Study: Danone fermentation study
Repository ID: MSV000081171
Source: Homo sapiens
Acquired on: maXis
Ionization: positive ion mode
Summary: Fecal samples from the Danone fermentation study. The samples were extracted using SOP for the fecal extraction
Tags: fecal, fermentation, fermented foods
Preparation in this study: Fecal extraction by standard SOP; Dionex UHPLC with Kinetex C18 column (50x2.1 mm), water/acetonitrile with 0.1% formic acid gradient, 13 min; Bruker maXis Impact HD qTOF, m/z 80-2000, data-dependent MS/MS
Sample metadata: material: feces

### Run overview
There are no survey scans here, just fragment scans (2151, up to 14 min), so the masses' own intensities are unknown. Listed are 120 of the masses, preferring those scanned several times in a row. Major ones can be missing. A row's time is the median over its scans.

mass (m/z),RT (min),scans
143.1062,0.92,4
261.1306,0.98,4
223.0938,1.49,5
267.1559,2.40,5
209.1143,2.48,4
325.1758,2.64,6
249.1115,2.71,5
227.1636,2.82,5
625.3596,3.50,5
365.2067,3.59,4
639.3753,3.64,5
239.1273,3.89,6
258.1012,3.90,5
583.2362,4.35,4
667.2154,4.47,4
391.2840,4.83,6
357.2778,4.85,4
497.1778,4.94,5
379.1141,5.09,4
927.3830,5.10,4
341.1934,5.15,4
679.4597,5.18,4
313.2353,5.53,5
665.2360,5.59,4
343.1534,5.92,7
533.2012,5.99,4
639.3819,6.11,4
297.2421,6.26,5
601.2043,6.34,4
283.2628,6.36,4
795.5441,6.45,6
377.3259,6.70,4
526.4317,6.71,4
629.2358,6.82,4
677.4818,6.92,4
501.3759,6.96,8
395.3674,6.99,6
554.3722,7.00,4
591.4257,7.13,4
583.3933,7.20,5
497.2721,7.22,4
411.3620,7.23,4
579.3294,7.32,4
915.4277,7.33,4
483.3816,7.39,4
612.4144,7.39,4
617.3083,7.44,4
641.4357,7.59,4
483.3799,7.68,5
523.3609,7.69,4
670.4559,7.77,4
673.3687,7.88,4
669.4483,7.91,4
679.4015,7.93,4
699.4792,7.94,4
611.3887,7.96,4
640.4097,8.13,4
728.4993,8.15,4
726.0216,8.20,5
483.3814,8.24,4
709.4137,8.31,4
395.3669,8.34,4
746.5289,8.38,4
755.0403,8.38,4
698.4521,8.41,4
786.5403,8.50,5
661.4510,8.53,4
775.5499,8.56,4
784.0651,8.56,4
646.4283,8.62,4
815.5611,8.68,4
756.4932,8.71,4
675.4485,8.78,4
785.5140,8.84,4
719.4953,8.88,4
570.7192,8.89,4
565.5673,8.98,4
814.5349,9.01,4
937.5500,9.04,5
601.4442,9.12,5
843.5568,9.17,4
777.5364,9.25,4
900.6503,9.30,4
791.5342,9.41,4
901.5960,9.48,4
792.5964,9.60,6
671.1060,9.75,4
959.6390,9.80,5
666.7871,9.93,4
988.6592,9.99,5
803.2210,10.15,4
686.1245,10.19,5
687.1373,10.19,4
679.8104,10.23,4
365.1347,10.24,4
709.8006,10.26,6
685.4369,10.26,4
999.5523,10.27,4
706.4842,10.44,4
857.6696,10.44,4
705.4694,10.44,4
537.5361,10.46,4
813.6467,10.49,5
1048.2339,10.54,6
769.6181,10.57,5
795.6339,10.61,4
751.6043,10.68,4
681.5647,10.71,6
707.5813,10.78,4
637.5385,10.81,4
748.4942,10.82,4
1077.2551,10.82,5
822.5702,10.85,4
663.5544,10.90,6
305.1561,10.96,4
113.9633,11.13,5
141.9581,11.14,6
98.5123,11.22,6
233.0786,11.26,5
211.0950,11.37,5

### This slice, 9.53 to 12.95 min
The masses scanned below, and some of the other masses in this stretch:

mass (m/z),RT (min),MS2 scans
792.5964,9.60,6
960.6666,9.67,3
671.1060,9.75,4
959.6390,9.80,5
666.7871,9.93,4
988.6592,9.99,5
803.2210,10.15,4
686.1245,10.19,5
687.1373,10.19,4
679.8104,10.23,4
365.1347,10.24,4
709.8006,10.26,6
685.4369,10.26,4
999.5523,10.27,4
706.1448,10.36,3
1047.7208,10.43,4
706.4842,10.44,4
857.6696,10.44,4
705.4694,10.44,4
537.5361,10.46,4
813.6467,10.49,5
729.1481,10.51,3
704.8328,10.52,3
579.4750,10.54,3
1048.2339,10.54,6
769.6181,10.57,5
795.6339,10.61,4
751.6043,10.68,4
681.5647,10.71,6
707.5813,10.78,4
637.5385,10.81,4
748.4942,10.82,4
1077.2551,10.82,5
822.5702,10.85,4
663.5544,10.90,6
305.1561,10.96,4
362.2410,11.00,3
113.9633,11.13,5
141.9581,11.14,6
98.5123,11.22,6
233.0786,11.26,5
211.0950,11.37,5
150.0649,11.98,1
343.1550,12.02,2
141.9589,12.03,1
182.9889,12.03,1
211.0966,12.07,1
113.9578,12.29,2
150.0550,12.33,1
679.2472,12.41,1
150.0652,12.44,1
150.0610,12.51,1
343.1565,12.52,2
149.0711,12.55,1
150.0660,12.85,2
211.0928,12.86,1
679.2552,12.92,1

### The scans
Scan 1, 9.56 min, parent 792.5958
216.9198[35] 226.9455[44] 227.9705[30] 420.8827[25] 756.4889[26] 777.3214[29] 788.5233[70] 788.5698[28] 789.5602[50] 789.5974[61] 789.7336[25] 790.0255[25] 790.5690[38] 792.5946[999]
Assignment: The ion is C44H83NNaO9+. Another ion of the same compound would help confirm this.

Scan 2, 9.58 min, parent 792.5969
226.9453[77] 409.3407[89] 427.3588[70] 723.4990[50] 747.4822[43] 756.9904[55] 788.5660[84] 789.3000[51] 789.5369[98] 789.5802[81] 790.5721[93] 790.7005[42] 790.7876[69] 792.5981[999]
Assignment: Ion formula probably C44H83NNaO9+. Another ion of the same compound would help confirm this.

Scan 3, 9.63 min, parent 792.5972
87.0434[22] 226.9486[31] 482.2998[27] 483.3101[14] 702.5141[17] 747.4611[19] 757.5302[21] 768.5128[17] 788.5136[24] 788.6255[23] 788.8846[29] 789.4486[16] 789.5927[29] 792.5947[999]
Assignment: The ion is C44H83NNaO9+. Another ion of the same compound would help confirm this.

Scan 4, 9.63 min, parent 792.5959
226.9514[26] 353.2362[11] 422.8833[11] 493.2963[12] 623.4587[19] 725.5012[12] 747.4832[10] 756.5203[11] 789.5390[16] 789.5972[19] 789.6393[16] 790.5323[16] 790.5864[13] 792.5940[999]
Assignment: The ion is C44H83NNaO9+. Another ion of the same compound would help confirm this.

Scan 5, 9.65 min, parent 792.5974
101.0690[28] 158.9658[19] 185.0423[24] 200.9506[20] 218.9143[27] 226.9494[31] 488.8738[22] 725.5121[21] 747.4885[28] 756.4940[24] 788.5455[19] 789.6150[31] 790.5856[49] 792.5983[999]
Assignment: Ion formula probably C44H83NNaO9+. Another ion of the same compound would help confirm this.

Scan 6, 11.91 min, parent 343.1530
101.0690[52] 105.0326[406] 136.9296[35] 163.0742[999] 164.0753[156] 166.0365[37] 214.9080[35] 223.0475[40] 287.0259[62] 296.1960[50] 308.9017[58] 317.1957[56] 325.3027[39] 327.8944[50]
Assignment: Likely Di(propylene glycol) dibenzoate, CC(COCC(C)OC(=O)c1ccccc1)OC(=O)c1ccccc1 or a close isomer (C20H22O5, [M+H]+). This scan alone may not settle the call.
Chance of each structure for C20H22O5 [M+H]+: Di(propylene glycol) dibenzoate, CC(COCC(C)OC(=O)c1ccccc1)OC(=O)c1ccccc1 39% | 2-(2-benzoyloxypropoxy)propyl benzoate, CC(COC(=O)c1ccccc1)OCC(C)OC(=O)c1ccccc1 9% | 3-(3-benzoyloxypropoxy)propyl benzoate, O=C(OCCCOCCCOC(=O)c1ccccc1)c1ccccc1 8% | 2-(1-benzoyloxypropan-2-yloxy)propyl benzoate, CC(COC(=O)c1ccccc1)OC(C)COC(=O)c1ccccc1 7% | something else 37%

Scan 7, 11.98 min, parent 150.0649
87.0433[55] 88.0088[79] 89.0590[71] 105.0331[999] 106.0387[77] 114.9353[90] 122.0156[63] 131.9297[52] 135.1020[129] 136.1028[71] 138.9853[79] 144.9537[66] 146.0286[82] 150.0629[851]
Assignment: Small ions: 89.0590 C4H9O2+, 87.0433 C4H7O2+.

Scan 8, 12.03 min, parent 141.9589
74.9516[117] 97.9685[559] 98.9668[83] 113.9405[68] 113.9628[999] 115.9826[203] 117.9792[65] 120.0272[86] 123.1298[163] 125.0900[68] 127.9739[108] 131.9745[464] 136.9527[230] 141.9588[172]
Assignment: Reads as inorganic or metal-containing ion.

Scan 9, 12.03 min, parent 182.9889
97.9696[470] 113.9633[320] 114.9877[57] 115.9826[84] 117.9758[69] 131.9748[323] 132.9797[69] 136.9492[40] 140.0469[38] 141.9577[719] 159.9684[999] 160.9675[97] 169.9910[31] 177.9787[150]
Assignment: Reads as inorganic or metal-containing ion.

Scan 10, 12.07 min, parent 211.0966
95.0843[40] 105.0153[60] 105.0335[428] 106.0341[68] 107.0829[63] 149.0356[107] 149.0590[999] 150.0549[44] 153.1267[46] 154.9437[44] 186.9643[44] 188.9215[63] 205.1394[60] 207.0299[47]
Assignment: Likely 2-(2-Hydroxyethoxy)ethyl benzoate, O=C(OCCOCCO)c1ccccc1 (C11H14O4, [M+H]+). Likely class: Benzene and substituted derivatives. This scan alone may not settle the call.
Chance of each structure for C11H14O4 [M+H]+: 2-(2-Hydroxyethoxy)ethyl benzoate, O=C(OCCOCCO)c1ccccc1 71% | something else 29%

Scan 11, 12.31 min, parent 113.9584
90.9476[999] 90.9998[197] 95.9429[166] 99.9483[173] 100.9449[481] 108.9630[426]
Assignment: Reads as inorganic or metal-containing ion.

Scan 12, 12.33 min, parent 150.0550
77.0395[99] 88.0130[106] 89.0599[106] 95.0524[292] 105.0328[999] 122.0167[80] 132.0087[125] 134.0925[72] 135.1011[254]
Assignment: Mass differences fit CH3NO to 105.0328. Ion formula probably C8H8NO2+.

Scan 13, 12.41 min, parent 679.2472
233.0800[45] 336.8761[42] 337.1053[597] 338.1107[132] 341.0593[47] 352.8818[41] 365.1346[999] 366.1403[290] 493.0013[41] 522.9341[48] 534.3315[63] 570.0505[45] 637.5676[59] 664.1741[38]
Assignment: C35H35N8O5S+; most likely C35H34N8O5S as [M+H]+. No structure assigned. This scan alone may not settle the call.
Chance of each structure for C35H34N8O5S [M+H]+: [C-]#[N+]C(=Cc1cc2c(s1)-c1ccc(N(C)CCOC(=O)NCc3ccc(COc4nc(N)nc5nc[nH]c45)cc3)cc1C2(C)C)C(=O)OC 21% | COC(=O)C(C#N)=Cc1cc2c(s1)-c1ccc(N(C)CCOC(=O)NCc3ccc(COc4nc(N)nc5nc[nH]c45)cc3)cc1C2(C)C 9% | something else 70%

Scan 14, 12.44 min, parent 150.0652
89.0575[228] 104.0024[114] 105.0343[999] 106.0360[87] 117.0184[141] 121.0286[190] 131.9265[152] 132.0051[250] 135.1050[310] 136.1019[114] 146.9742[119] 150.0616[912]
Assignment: The ion is C7H8N3O+. This scan alone may not settle the call.

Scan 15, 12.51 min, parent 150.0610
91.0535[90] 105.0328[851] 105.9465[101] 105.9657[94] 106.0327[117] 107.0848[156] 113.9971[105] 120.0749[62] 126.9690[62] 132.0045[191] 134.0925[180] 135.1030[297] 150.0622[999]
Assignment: Ion formula probably C7H10NaO2+. The selected precursor is its M+1 isotope peak.

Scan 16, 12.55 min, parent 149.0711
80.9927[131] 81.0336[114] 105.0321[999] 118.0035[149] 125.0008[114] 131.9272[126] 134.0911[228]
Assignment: Ion formula probably C8H9N2O+.

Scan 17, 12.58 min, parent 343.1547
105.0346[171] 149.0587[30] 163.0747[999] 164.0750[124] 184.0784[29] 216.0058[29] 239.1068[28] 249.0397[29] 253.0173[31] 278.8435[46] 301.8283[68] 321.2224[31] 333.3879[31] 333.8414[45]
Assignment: [M+H]+ of C20H22O5; best candidate, uncertain: Di(propylene glycol) dibenzoate, CC(COCC(C)OC(=O)c1ccccc1)OC(=O)c1ccccc1. This scan alone may not settle the call.
Chance of each structure for C20H22O5 [M+H]+: Di(propylene glycol) dibenzoate, CC(COCC(C)OC(=O)c1ccccc1)OC(=O)c1ccccc1 56% | 2-(2-benzoyloxypropoxy)propyl benzoate, CC(COC(=O)c1ccccc1)OCC(C)OC(=O)c1ccccc1 10% | 3-(3-benzoyloxypropoxy)propyl benzoate, O=C(OCCCOCCCOC(=O)c1ccccc1)c1ccccc1 9% | 2-(1-benzoyloxypropan-2-yloxy)propyl benzoate, CC(COC(=O)c1ccccc1)OC(C)COC(=O)c1ccccc1 8% | something else 17%

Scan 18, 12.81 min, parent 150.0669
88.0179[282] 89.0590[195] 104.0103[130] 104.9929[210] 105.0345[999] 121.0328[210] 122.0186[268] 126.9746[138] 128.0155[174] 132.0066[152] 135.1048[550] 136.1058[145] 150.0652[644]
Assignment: The ion is C7H8N3O+. This scan alone may not settle the call.

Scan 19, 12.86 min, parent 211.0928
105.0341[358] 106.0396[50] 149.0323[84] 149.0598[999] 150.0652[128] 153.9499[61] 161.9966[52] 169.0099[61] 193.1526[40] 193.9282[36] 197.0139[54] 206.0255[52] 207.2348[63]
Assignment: Ion formula probably C9H16NaO4+. The call may need more than this one scan.

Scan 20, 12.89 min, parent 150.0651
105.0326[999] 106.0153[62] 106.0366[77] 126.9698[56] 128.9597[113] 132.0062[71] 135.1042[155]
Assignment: Ion formula probably C7H8N3O+. This scan alone may not settle the call.

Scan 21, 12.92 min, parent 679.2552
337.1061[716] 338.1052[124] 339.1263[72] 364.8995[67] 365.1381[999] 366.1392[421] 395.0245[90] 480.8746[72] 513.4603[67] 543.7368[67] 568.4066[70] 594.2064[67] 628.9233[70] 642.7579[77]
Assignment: Ranked ion formulas (unconfirmed): C31H44NaO15+ 0.10.

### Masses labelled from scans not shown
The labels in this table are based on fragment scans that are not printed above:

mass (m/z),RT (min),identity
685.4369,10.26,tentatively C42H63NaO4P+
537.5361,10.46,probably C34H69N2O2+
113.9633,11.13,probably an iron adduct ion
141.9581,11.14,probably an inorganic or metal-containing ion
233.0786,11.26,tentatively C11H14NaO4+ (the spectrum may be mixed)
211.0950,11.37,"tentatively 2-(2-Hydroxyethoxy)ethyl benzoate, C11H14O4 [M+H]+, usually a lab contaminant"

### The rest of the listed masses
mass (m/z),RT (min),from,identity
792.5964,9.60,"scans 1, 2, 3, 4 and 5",probably C44H83NNaO9+
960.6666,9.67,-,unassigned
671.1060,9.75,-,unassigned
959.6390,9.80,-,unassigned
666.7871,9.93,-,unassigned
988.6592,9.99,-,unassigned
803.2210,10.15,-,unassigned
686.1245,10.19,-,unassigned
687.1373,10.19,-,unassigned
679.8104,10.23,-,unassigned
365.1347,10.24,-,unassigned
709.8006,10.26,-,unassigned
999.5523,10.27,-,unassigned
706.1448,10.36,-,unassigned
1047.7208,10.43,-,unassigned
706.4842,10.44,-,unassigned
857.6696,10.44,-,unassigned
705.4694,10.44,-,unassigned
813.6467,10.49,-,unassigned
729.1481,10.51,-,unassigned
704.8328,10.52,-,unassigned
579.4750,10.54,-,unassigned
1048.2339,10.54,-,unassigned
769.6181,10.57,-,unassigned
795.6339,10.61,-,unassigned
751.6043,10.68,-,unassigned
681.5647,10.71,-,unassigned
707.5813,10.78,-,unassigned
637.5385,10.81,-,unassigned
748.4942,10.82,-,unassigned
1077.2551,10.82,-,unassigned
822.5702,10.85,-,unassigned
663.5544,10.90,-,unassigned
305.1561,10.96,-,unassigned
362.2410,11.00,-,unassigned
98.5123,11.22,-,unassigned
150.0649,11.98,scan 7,unassigned
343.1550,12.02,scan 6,"likely Di(propylene glycol) dibenzoate or an isomer, C20H22O5 [M+H]+, usually a lab contaminant"
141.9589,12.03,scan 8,probably an inorganic or metal-containing ion
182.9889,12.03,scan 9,probably an inorganic or metal-containing ion
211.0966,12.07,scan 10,"likely 2-(2-Hydroxyethoxy)ethyl benzoate, C11H14O4 [M+H]+, usually a lab contaminant"
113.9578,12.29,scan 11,probably an inorganic or metal-containing ion
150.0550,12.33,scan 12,tentatively C8H8NO2+
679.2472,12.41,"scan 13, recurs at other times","probably C35H34N8O5S [M+H]+ (perhaps background, or a peak's tail)"
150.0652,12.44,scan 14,probably C7H8N3O+
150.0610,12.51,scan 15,perhaps an isotope peak of C7H10NaO2+
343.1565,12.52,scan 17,"tentatively Di(propylene glycol) dibenzoate, C20H22O5 [M+H]+, usually a lab contaminant"
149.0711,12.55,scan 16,tentatively C8H9N2O+
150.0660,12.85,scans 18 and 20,probably C7H8N3O+
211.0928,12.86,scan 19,tentatively C9H16NaO4+
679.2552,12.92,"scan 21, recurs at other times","unassigned (perhaps background, or a peak's tail)"